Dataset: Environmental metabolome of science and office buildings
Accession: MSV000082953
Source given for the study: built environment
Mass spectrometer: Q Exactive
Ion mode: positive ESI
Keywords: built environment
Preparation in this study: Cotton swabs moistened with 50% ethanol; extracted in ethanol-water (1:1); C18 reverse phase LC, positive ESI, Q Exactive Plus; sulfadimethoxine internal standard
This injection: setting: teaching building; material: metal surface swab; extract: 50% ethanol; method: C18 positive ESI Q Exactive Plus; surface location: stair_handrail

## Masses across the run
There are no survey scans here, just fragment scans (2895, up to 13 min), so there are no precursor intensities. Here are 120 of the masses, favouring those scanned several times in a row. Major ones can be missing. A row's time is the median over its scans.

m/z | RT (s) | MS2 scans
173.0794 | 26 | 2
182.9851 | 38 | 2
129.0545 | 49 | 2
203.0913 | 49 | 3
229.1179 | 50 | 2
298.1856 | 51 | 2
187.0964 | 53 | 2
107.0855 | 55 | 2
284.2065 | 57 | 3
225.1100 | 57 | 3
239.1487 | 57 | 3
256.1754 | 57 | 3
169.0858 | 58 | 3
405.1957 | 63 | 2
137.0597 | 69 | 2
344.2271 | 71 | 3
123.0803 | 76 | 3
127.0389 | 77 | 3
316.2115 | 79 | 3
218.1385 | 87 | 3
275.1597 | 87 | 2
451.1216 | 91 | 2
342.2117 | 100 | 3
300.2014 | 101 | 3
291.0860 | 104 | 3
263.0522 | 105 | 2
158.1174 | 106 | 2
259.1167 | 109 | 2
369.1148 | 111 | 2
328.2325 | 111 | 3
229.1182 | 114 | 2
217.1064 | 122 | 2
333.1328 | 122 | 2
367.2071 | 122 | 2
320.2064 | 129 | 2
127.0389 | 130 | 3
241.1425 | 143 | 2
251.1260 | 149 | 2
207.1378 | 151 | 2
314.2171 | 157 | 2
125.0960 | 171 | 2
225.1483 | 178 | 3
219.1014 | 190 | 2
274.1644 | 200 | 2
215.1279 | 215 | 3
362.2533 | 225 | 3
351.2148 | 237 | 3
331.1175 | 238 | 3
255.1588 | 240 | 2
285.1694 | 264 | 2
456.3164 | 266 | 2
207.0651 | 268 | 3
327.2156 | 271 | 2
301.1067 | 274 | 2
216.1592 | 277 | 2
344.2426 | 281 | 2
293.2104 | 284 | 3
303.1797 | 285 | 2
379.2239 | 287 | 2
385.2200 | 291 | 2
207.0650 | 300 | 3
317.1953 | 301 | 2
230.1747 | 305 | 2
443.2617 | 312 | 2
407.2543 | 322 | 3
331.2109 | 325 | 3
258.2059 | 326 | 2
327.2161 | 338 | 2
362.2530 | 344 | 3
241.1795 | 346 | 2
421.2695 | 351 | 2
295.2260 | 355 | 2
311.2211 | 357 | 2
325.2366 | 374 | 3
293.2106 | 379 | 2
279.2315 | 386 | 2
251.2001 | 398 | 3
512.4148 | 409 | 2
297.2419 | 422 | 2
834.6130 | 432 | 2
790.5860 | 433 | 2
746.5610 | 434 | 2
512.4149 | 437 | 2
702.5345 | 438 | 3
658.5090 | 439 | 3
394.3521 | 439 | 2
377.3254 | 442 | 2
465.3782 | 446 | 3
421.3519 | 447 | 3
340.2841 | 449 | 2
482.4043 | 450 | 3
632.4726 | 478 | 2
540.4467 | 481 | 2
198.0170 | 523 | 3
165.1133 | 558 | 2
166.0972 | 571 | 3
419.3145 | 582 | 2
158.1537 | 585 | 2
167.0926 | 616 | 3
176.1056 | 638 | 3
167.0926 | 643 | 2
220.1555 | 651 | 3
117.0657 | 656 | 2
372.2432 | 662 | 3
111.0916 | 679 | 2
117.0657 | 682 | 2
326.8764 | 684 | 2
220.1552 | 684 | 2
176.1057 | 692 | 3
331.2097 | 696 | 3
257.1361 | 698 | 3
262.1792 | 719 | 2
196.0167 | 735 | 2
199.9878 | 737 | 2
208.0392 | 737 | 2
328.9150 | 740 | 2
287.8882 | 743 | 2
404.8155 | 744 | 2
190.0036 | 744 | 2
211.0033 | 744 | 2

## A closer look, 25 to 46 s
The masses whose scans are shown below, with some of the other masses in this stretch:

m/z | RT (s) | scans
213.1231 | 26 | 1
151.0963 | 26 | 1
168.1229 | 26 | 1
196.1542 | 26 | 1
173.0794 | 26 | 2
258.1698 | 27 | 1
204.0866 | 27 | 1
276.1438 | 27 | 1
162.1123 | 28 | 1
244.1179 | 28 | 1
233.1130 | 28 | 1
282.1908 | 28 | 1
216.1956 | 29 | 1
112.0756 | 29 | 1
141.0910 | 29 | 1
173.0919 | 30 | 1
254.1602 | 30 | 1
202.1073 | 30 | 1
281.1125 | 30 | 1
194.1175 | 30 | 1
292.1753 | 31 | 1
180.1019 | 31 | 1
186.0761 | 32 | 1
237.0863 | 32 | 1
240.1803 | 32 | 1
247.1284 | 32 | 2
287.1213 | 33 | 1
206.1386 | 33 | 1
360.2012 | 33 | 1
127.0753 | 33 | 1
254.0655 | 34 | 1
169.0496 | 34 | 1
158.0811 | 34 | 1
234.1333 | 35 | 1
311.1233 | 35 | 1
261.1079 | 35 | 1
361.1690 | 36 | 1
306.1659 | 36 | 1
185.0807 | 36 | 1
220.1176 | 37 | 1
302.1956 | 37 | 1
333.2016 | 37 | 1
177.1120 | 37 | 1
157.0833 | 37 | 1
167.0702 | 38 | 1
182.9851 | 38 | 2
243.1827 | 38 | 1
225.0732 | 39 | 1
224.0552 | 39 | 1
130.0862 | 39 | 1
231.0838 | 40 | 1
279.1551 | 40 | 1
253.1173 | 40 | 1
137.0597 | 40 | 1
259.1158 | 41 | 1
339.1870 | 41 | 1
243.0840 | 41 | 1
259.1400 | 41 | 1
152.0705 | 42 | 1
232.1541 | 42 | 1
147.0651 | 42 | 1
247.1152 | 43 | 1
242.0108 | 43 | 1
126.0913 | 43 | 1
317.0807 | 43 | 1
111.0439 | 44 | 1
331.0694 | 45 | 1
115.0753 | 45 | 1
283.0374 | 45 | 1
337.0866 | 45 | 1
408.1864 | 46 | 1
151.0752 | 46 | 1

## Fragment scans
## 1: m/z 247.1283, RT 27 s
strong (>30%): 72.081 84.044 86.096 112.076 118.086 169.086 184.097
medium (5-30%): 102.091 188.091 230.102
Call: C10H19N2O5+; most likely C10H18N2O5 as [M+H]+. No structure assigned. Class: Carboxylic acids and derivatives.
Structure candidates for C10H18N2O5 [M+H]+, most likely first:
gamma-glutamylvaline, CC(C)C(NC(=O)CCC(N)C(=O)O)C(=O)O 0.10
other 0.90
Peak assignments:
230.102: C10H16NO5+ (loss of NH3)
188.091: C8H14NO4+ (loss of C2H5NO)
184.097: C9H14NO3+ (loss of CH5NO2)
169.086: C9H13O3+ (loss of CH6N2O2)
118.086: C5H12NO2+ (loss of C5H7NO3)
112.076: C6H10NO+ (loss of C4H9NO4)
102.091: C5H12NO+ (loss of C5H7NO4)
86.096: C5H12N+ (loss of C5H7NO5)
84.044: C4H6NO+ (loss of C6H13NO4)
72.081: C4H10N+ (loss of C6H9NO5)

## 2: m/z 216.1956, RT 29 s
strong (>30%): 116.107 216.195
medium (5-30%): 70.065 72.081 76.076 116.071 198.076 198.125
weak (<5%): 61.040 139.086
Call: C12H26NO2+; most likely C12H25NO2 as [M+H]+. No structure assigned.
Peak assignments:
216.195: precursor
116.107: C6H14NO+ (loss of C6H12O)
116.071: C5H10NO2+ (loss of C7H16)
76.076: C3H10NO+ (loss of C9H16O)
72.081: C4H10N+ (loss of C8H16O2)
70.065: C4H8N+ (loss of C8H18O2)

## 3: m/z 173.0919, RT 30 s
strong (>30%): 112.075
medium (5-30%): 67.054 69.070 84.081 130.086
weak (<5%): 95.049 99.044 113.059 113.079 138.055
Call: The ion is C7H13N2O3+.
Peak assignments:
130.086: C6H12NO2+ (loss of HNCO)
113.059: C6H9O2+ (loss of CH4N2O)
112.075: C6H10NO+ (loss of CH3NO2)
84.081: C5H10N+ (loss of C2H3NO3)
69.070: C5H9+ (loss of C2H4N2O3)
67.054: C5H7+ (loss of C2H6N2O3)

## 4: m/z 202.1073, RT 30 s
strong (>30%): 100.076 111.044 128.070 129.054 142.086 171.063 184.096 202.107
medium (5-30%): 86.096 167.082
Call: The ion is C9H16NO4+.
Peak assignments:
202.107: precursor
184.096: C9H14NO3+ (loss of H2O)
129.054: C6H9O3+ (loss of C3H7NO)
111.044: C6H7O2+ (loss of C3H9NO2)

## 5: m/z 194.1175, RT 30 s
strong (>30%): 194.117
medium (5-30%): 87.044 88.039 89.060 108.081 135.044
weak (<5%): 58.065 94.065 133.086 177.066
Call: The ion is C11H16NO2+.
Peak assignments:
194.117: precursor
135.044: C8H7O2+ (loss of C3H9N)
108.081: C7H10N+ (loss of C4H6O2)
94.065: C6H8N+ (loss of C5H8O2)
88.039: C3H6NO2+ (loss of C8H10)
87.044: C4H7O2+ (loss of C7H9N)
58.065: C3H8N+ (loss of C8H8O2)

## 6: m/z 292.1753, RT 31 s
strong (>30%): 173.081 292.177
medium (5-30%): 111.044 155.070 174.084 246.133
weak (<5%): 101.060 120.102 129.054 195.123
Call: The ion is C13H26NO6+.
Peak assignments:
292.177: precursor
246.133: C11H20NO5+ (loss of C2H6O)
173.081: C8H13O4+ (loss of C5H13NO2)
155.070: C8H11O3+
120.102: C5H14NO2+ (loss of C8H12O4)
111.044: C6H7O2+

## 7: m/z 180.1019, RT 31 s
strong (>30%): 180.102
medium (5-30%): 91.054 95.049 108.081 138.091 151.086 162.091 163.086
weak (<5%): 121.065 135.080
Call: The ion is C10H14NO2+.
Peak assignments:
180.102: precursor
162.091: C10H12NO+ (loss of H2O)
138.091: C8H12NO+ (loss of C2H2O)
135.080: C9H11O+ (loss of CH3NO)
121.065: C8H9O+ (loss of C2H5NO)
108.081: C7H10N+ (loss of C3H4O2)
95.049: C6H7O+ (loss of C4H7NO)
91.054: C7H7+ (loss of C3H7NO2)

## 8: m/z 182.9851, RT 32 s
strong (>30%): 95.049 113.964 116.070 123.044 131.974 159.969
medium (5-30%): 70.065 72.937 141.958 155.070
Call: Probably not a sample metabolite as such: iron adduct ion, FeC5H7N2O2+.

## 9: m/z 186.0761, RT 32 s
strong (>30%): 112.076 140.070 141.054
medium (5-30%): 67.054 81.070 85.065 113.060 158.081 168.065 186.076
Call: The ion is C8H12NO4+.
Peak assignments:
186.076: precursor
168.065: C8H10NO3+ (loss of H2O)
158.081: C7H12NO3+ (loss of CO)
141.054: C7H9O3+ (loss of CH3NO)
140.070: C7H10NO2+ (loss of CH2O2)
113.060: C6H9O2+ (loss of C2H3NO2)
112.076: C6H10NO+ (loss of C2H2O3)
85.065: C5H9O+ (loss of C3H3NO3)
81.070: C6H9+ (loss of C2H3NO4)
67.054: C5H7+ (loss of C3H5NO4)

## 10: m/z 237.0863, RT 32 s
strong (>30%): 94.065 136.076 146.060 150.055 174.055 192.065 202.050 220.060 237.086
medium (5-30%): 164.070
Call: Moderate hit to Formylkynurenine, c1cccc(C(=O)CC(N)C(=O)O)c1NC=O; C11H12N2O4 as [M+H]+. The formula is firmer than the structure. Compound class: Organooxygen compounds.
Peak assignments:
237.086: precursor
220.060: C11H10NO4+ (loss of NH3)
202.050: C11H8NO3+ (loss of H2O + NH3)
192.065: C10H10NO3+ (loss of CH3NO)
174.055: C10H8NO2+ (loss of CH5NO2)
164.070: C9H10NO2+ (loss of C2H3NO2)
150.055: C8H8NO2+ (loss of C3H5NO2)
146.060: C9H8NO+ (loss of C2H5NO3)
136.076: C8H10NO+ (loss of C3H3NO3)
94.065: C6H8N+ (loss of C5H5NO4)

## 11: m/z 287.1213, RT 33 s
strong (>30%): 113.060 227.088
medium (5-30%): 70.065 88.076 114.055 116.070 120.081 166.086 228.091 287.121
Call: Fragments with one fitting formula: 120.081 C8H10N+, 116.070 C5H10NO2+, 114.055 C5H8NO2+, 113.060 C6H9O2+, 88.076 C4H10NO+, 70.065 C4H8N+.

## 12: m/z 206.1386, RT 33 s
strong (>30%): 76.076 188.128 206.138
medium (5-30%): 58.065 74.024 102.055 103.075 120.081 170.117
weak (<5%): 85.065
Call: [M+H]+, C9H19NO4, CC(C)(CO)C(O)C(=O)NCCCO, Dexpanthenol [level 2]. Compound class: Lipids and lipid-like molecules > Fatty Acyls.
Peak assignments:
206.138: precursor
188.128: C9H18NO3+ (loss of H2O)
170.117: C9H16NO2+ (loss of 2 H2O)
103.075: C5H11O2+ (piece *C(O)C(C)(C)CO)
102.055: C4H8NO2+ (piece *C(=O)NCCCO)
85.065: C5H9O+ (loss of C4H11NO3)
76.076: C3H10NO+ (loss of C6H10O3)
74.024: C2H4NO2+ (loss of C7H16O2)
58.065: C3H8N+ (loss of C6H12O4)

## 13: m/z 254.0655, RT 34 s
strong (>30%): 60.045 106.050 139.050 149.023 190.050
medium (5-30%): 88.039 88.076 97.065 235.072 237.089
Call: C11H12NO6+; most likely C11H11NO6 as [M+H]+. No structure assigned.
Structure candidates for C11H11NO6 [M+H]+, most likely first:
2-[[(1S)-1-carboxy-2-hydroxyethyl]carbamoyl]benzoic acid, O=C(O)c1ccccc1C(=O)NC(CO)C(=O)O 0.44
2-[(2S)-2-amino-2-carboxyethoxy]carbonylbenzoic acid, NC(COC(=O)c1ccccc1C(=O)O)C(=O)O 0.09
other 0.47
Peak assignments:
190.050: C10H8NO3+ (loss of CH2O2 + H2O)
149.023: C8H5O3+ (loss of C3H7NO3)
106.050: C3H8NO3+ (loss of C8H4O3)
97.065: C6H9O+ (loss of C5H3NO5)
88.039: C3H6NO2+ (loss of C8H6O4)
60.045: C2H6NO+ (loss of C9H6O5)

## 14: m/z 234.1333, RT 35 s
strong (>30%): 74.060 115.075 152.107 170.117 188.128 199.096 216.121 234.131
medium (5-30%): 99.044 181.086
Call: C10H20NO5+; most likely C10H19NO5 as [M+H]+. No structure assigned. Class: Carboxylic acids and derivatives.
Peak assignments:
234.131: precursor
199.096: C10H15O4+ (loss of H2O + NH3)
188.128: C9H18NO3+ (loss of CH2O2)
181.086: C10H13O3+ (loss of 2 H2O + NH3)
170.117: C9H16NO2+ (loss of CH2O2 + H2O)
152.107: C9H14NO+
115.075: C6H11O2+ (loss of C4H9NO3)
99.044: C5H7O2+ (loss of C5H13NO3)
74.060: C3H8NO+ (loss of C7H12O4)

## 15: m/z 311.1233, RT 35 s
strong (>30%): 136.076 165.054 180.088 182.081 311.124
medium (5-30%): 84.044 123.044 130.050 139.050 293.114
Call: Level 3: C14H18N2O6 | [M+H]+ | Glutamyltyrosine or isomer | NC(CCC(O)=NC(Cc1ccc(O)cc1)C(=O)O)C(=O)O. (Carboxylic acids and derivatives).
Peak assignments:
311.124: precursor
182.081: C9H12NO3+ (loss of C5H7NO3)
165.054: C9H9O3+ (loss of C5H10N2O3)
136.076: C8H10NO+ (loss of C6H9NO5)
130.050: C5H8NO3+ (loss of C9H11NO3)
123.044: C7H7O2+ (loss of C7H12N2O4)
84.044: C4H6NO+

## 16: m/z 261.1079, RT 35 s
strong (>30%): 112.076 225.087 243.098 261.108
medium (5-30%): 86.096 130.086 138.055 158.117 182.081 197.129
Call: The ion is C10H17N2O6+.
Peak assignments:
261.108: precursor
243.098: C10H15N2O5+ (loss of H2O)
225.087: C10H13N2O4+ (loss of 2 H2O)
182.081: C9H12NO3+ (loss of CH5NO3)
158.117: C8H16NO2+ (loss of C2HNO4)
138.055: C7H8NO2+ (loss of C3H9NO4)
130.086: C6H12NO2+ (loss of C4H5NO4)
112.076: C6H10NO+ (loss of C4H7NO5)
86.096: C5H12N+ (loss of C5H5NO6)

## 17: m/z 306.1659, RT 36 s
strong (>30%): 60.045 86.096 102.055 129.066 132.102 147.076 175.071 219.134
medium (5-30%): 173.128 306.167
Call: C12H24N3O6+; most likely C12H23N3O6 as [M+H]+. No structure assigned. Class: Polypeptides.
Structure candidates for C12H23N3O6 [M+H]+, most likely first:
Ser-Ser-Leu, CC(C)CC(NC(=O)C(CO)NC(=O)C(N)CO)C(=O)O 0.49
Ser-Ser-Ile, CCC(C)C(NC(=O)C(CO)NC(=O)C(N)CO)C(=O)O 0.10
other 0.41
Peak assignments:
306.167: precursor
219.134: C9H19N2O4+ (loss of C3H5NO2)
175.071: C6H11N2O4+ (loss of C6H13NO2)
173.128: C8H17N2O2+ (loss of C4H7NO4)
147.076: C5H11N2O3+ (loss of C7H13NO3)
132.102: C6H14NO2+ (loss of C6H10N2O4)
129.066: C5H9N2O2+ (loss of C7H15NO4)
102.055: C4H8NO2+
86.096: C5H12N+
60.045: C2H6NO+

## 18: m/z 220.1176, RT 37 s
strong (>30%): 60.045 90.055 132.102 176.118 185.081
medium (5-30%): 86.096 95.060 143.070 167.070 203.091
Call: The ion is C9H18NO5+.
Peak assignments:
203.091: C9H15O5+ (loss of NH3)
185.081: C9H13O4+ (loss of H2O + NH3)
167.070: C9H11O3+ (loss of 2 H2O + NH3)
143.070: C7H11O3+ (loss of C2H7NO2)
132.102: C6H14NO2+ (loss of C3H4O3)
90.055: C3H8NO2+ (loss of C6H10O3)
86.096: C5H12N+ (loss of C4H6O5)
60.045: C2H6NO+ (loss of C7H12O4)

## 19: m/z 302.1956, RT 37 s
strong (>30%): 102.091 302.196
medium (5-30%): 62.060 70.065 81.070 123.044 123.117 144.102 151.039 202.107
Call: The ion is C15H28NO5+.
Peak assignments:
302.196: precursor
202.107: C9H16NO4+ (loss of C6H12O)
151.039: C8H7O3+
144.102: C7H14NO2+ (loss of C8H14O3)
123.117: C9H15+ (loss of C6H13NO5)
123.044: C7H7O2+
102.091: C5H12NO+
81.070: C6H9+
70.065: C4H8N+
62.060: C2H8NO+

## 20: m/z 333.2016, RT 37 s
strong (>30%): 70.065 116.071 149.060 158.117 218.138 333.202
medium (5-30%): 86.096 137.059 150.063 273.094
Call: C15H29N2O6+; most likely C15H28N2O6 as [M+H]+. No structure assigned. Class: Carboxylic acids and derivatives.
Structure candidates for C15H28N2O6 [M+H]+, most likely first:
BOC-ORN(BOC)-OH, CC(C)(C)OC(=O)NCCCC(NC(=O)OC(C)(C)C)C(=O)O 0.20
other 0.80
Peak assignments:
333.202: precursor
218.138: C10H20NO4+ (loss of C5H9NO2)
158.117: C8H16NO2+ (loss of C7H13NO4)
149.060: C9H9O2+
137.059: C8H9O2+
116.071: C5H10NO2+
86.096: C5H12N+
70.065: C4H8N+

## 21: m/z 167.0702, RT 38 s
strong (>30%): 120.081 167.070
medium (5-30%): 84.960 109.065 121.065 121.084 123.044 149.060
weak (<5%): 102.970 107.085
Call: Neutral losses: H2O to 149.060, CH2O2 to 121.065. Fragments with one fitting formula: 123.044 C7H7O2+, 121.065 C8H9O+, 109.065 C7H9O+, 107.085 C8H11+.

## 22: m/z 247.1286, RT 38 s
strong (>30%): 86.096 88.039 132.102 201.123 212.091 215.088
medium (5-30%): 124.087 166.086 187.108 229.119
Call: C10H19N2O5+; most likely C10H18N2O5 as [M+H]+. No structure assigned. Class: Carboxylic acids and derivatives.
Peak assignments:
229.119: C10H17N2O4+ (loss of H2O)
212.091: C10H14NO4+ (loss of H2O + NH3)
201.123: C9H17N2O3+ (loss of CH2O2)
187.108: C8H15N2O3+ (loss of C2H4O2)
166.086: C9H12NO2+
132.102: C6H14NO2+ (loss of C4H5NO3)
88.039: C3H6NO2+ (loss of C7H13NO3)
86.096: C5H12N+ (loss of C5H7NO5)

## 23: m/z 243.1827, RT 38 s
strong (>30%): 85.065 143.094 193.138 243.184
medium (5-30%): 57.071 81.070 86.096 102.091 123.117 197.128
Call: Fragments with one fitting formula: 123.117 C9H15+, 102.091 C5H12NO+, 86.096 C5H12N+, 81.070 C6H9+. Often a marker: 86.096 (leucine or isoleucine immonium); isomers are possible.

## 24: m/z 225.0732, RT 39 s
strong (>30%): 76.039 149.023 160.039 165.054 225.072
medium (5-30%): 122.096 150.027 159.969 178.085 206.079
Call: The ion is C9H14NaO5+. Another ion of the same compound would help confirm this.

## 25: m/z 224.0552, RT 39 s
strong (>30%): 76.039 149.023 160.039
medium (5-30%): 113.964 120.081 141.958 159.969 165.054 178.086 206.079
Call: C10H10NO5+; most likely C10H9NO5 as [M+H]+. No structure assigned. Class: Carboxylic acids and derivatives.
Structure candidates for C10H9NO5 [M+H]+, most likely first:
2-(carboxymethylcarbamoyl)benzoic acid, O=C(O)CNC(=O)c1ccccc1C(=O)O 0.49
2-(1,1-dihydroxy-3-oxoisoindol-2-yl)acetic acid, O=C(O)CN1C(=O)c2ccccc2C1(O)O 0.03
other 0.48
Peak assignments:
165.054: C9H9O3+ (loss of CHNO2)
160.039: C9H6NO2+ (loss of CH2O2 + H2O)
149.023: C8H5O3+ (loss of C2H5NO2)
76.039: C2H6NO2+ (loss of C8H4O3)

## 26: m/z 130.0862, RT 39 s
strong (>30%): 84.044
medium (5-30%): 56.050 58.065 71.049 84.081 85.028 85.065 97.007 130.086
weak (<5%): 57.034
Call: The ion is C6H12NO2+.
Peak assignments:
130.086: precursor
85.065: C5H9O+ (loss of CH3NO)
85.028: C4H5O2+ (loss of C2H7N)
84.081: C5H10N+ (loss of CH2O2)
84.044: C4H6NO+ (loss of C2H6O)
71.049: C4H7O+ (loss of C2H5NO)
58.065: C3H8N+ (loss of C3H4O2)
57.034: C3H5O+ (loss of C3H7NO)
56.050: C3H6N+ (loss of C3H6O2)

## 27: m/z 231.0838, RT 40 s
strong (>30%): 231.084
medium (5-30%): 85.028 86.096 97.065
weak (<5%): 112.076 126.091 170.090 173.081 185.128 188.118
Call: Fragments with one fitting formula: 126.091 C7H12NO+, 112.076 C6H10NO+.

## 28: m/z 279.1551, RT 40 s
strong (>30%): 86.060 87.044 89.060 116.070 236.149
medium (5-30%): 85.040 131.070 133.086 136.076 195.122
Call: Tentative composition C11H23N2O6+. Class: Carboxylic acids and derivatives.
Peak assignments:
236.149: C10H22NO5+ (loss of HNCO)
195.122: C8H19O5+ (loss of C3H4N2O)
136.076: C8H10NO+
133.086: C6H13O3+ (loss of C5H10N2O3)
131.070: C6H11O3+ (loss of C5H12N2O3)
116.070: C5H10NO2+ (loss of C6H13NO4)
89.060: C4H9O2+ (loss of C7H14N2O4)
87.044: C4H7O2+ (loss of C7H16N2O4)
86.060: C4H8NO+ (loss of C7H15NO5)
85.040: C3H5N2O+ (loss of C8H18O5)

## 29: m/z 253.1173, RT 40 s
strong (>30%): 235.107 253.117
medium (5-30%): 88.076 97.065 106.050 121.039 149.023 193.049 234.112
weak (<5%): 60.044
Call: C12H17N2O4+; most likely C12H16N2O4 as [M+H]+. No structure assigned. A better scan would help confirm this.
Peak assignments:
253.117: precursor
235.107: C12H15N2O3+ (loss of H2O)
193.049: C10H9O4+ (loss of C2H8N2)
149.023: C8H5O3+ (loss of C4H12N2O)
121.039: C6H5N2O+ (loss of C6H12O3)
106.050: C3H8NO3+ (loss of C9H9NO)
97.065: C6H9O+ (loss of C6H8N2O3)
88.076: C4H10NO+ (loss of C8H7NO3)
60.044: C2H6NO+ (loss of C10H11NO3)

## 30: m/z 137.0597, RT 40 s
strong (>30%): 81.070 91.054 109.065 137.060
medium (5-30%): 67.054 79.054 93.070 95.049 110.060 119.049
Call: The ion is C8H9O2+.
Peak assignments:
137.060: precursor
119.049: C8H7O+ (loss of H2O)
109.065: C7H9O+ (loss of CO)
95.049: C6H7O+ (loss of C2H2O)
93.070: C7H9+ (loss of CO2)
91.054: C7H7+ (loss of CH2O2)
81.070: C6H9+ (loss of C2O2)
79.054: C6H7+ (loss of C2H2O2)
67.054: C5H7+ (loss of C3H2O2)

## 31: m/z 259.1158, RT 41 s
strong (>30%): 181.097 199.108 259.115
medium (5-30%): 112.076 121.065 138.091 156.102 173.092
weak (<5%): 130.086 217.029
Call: Fragments with one fitting formula: 156.102 C8H14NO2+, 138.091 C8H12NO+, 130.086 C6H12NO2+, 121.065 C8H9O+, 112.076 C6H10NO+.

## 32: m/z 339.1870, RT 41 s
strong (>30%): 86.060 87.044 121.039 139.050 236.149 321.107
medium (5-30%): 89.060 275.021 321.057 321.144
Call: Fragments with one fitting formula: 139.050 C6H7N2O2+, 89.060 C4H9O2+, 87.044 C4H7O2+, 86.060 C4H8NO+. Often a marker: 89.060 (polyethylene glycol unit); isomers are possible.

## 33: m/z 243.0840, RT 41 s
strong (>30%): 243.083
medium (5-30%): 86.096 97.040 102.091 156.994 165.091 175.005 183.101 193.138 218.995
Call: Fragments with one fitting formula: 97.040 C4H5N2O+.

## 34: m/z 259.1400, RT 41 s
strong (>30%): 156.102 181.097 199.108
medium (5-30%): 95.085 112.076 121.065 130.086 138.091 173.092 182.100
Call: Formula C10H18N4O4 ([M+H]+), rings plus double bonds: 4. No structure assigned.
Peak assignments:
199.108: C9H15N2O3+ (loss of CH4N2O)
181.097: C9H13N2O2+ (loss of CH6N2O2)
173.092: C7H13N2O3+ (loss of C3H6N2O)
156.102: C8H14NO2+ (loss of C2H5N3O2)
138.091: C8H12NO+ (loss of C2H7N3O3)
130.086: C6H12NO2+ (loss of C4H7N3O2)
121.065: C8H9O+ (loss of C2H10N4O3)
112.076: C6H10NO+ (loss of C4H9N3O3)
95.085: C7H11+ (loss of C3H8N4O4)

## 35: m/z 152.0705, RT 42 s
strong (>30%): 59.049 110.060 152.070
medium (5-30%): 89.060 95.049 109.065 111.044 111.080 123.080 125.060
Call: The ion is C8H10NO2+.
Peak assignments:
152.070: precursor
125.060: C7H9O2+ (loss of HCN)
111.044: C6H7O2+ (loss of C2H3N)
110.060: C6H8NO+ (loss of C2H2O)
109.065: C7H9O+ (loss of HNCO)
95.049: C6H7O+ (loss of C2H3NO)
59.049: C3H7O+ (loss of C5H3NO)

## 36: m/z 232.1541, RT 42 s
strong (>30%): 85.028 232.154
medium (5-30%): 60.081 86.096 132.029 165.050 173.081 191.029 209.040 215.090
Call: acylcarnitine; CAR 4:0; C11H21NO4; [M+H]+.
Peak assignments:
232.154: precursor
173.081: C8H13O4+ (loss of C3H9N)
132.029: C4H6NO4+ (loss of C7H16)
86.096: C5H12N+ (loss of C6H10O4)
85.028: C4H5O2+ (loss of C7H17NO2)
60.081: C3H10N+ (loss of C8H12O4)

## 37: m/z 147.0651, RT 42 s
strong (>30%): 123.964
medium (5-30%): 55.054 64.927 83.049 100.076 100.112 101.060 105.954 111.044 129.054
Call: The ion is C6H11O4+. Some main peaks are unassigned, so the spectrum may be mixed.

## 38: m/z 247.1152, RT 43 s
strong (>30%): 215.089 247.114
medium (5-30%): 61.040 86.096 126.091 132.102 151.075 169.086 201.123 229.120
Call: Neutral losses: CH4O to 215.089. Fragments with one fitting formula: 126.091 C7H12NO+, 86.096 C5H12N+. Often a marker: 86.096 (leucine or isoleucine immonium); isomers are possible.

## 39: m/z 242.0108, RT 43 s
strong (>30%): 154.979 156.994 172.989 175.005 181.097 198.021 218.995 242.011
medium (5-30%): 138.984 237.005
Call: Probably not a sample metabolite as such: iron adduct ion, FeC8H12NO4+.

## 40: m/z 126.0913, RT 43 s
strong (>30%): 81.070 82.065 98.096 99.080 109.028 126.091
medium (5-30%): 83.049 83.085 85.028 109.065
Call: The ion is C7H12NO+.
Peak assignments:
126.091: precursor
109.065: C7H9O+ (loss of NH3)
99.080: C6H11O+ (loss of HCN)
98.096: C6H12N+ (loss of CO)
83.085: C6H11+ (loss of HNCO)
83.049: C5H7O+ (loss of C2H5N)
82.065: C5H8N+ (loss of C2H4O)
81.070: C6H9+ (loss of CH3NO)

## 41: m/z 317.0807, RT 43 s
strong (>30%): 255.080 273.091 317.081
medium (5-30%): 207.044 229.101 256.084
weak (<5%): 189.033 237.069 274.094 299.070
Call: The ion is best explained as C20H13O4+.
Peak assignments:
317.081: precursor
299.070: C20H11O3+ (loss of H2O)
273.091: C19H13O2+ (loss of CO2)
255.080: C19H11O+ (loss of CH2O3)
229.101: C18H13+ (loss of C2O4)

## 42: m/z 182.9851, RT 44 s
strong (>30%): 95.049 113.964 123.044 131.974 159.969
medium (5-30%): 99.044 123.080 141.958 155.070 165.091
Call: Probably not a sample metabolite as such: iron adduct ion, FeC5H7N2O2+.

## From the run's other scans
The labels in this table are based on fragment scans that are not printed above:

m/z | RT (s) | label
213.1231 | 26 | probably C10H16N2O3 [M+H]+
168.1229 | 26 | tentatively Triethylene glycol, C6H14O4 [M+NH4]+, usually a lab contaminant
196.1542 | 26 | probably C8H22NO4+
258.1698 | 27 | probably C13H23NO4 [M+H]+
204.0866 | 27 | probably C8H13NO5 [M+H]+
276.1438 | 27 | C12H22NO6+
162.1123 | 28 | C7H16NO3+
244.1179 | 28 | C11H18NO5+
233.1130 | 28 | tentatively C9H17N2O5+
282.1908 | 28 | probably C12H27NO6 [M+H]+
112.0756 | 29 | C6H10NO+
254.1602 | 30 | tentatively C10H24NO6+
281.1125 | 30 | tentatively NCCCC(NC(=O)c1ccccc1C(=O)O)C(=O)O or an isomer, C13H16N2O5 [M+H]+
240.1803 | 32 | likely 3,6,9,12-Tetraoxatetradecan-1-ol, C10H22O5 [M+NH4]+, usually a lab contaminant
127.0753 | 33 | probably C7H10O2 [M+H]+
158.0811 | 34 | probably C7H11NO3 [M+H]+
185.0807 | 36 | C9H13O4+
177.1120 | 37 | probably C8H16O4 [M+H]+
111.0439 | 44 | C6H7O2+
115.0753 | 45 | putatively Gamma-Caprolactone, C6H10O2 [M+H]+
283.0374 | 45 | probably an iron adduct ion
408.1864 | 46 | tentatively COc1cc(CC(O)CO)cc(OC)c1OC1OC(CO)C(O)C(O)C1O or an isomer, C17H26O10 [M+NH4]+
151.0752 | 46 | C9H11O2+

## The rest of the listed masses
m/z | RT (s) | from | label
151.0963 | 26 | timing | probably [M+H]+ of the molecule that gives 168.1229 (tentatively Triethylene glycol), usually a lab contaminant
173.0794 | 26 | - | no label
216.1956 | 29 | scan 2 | probably C12H25NO2 [M+H]+
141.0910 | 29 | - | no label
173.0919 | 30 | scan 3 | C7H13N2O3+
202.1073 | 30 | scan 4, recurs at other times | C9H16NO4+ (perhaps background, or a peak's tail)
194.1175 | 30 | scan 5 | C11H16NO2+
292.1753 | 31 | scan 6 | C13H26NO6+
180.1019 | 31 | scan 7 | C10H14NO2+
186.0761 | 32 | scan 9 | C8H12NO4+
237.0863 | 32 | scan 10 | tentatively Formylkynurenine or an isomer, C11H12N2O4 [M+H]+
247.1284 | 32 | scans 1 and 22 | probably C10H18N2O5 [M+H]+
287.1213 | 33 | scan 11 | no label
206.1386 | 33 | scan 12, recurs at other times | putatively Dexpanthenol, C9H19NO4 [M+H]+ (perhaps background, or a peak's tail)
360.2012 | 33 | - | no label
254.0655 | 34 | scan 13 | probably C11H11NO6 [M+H]+
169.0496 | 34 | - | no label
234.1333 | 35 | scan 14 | probably C10H19NO5 [M+H]+
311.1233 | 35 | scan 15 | tentatively Glutamyltyrosine or an isomer, C14H18N2O6 [M+H]+
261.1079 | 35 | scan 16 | C10H17N2O6+
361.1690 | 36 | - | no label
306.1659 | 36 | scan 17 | probably C12H23N3O6 [M+H]+
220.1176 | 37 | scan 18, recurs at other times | C9H18NO5+ (perhaps background, or a peak's tail)
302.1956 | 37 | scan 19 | C15H28NO5+
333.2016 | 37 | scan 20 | probably C15H28N2O6 [M+H]+
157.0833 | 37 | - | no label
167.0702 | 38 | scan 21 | no label
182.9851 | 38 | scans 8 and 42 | probably an iron adduct ion
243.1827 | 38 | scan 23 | no label
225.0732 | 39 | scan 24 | probably C9H14NaO5+
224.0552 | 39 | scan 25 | probably C10H9NO5 [M+H]+
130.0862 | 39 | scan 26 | C6H12NO2+
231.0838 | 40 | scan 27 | no label
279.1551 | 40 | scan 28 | tentatively C11H23N2O6+
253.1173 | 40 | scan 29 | probably C12H16N2O4 [M+H]+
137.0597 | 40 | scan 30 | C8H9O2+
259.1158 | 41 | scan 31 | no label
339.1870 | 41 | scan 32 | no label
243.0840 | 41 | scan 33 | no label
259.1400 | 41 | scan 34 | probably C10H18N4O4 [M+H]+
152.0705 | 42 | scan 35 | C8H10NO2+
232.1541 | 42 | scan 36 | CAR 4:0, C11H21NO4 [M+H]+
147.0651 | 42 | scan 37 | probably C6H11O4+ (the spectrum may be mixed)
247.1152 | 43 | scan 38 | no label
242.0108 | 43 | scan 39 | probably an iron adduct ion
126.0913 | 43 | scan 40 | C7H12NO+
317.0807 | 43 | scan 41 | C20H13O4+
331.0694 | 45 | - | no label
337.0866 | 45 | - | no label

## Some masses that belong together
- At 26 s, 2 masses probably come from one molecule, tentatively Triethylene glycol (C6H14O4), usually a lab contaminant: 168.1229 [M+NH4]+ and 151.0963 [M+H]+.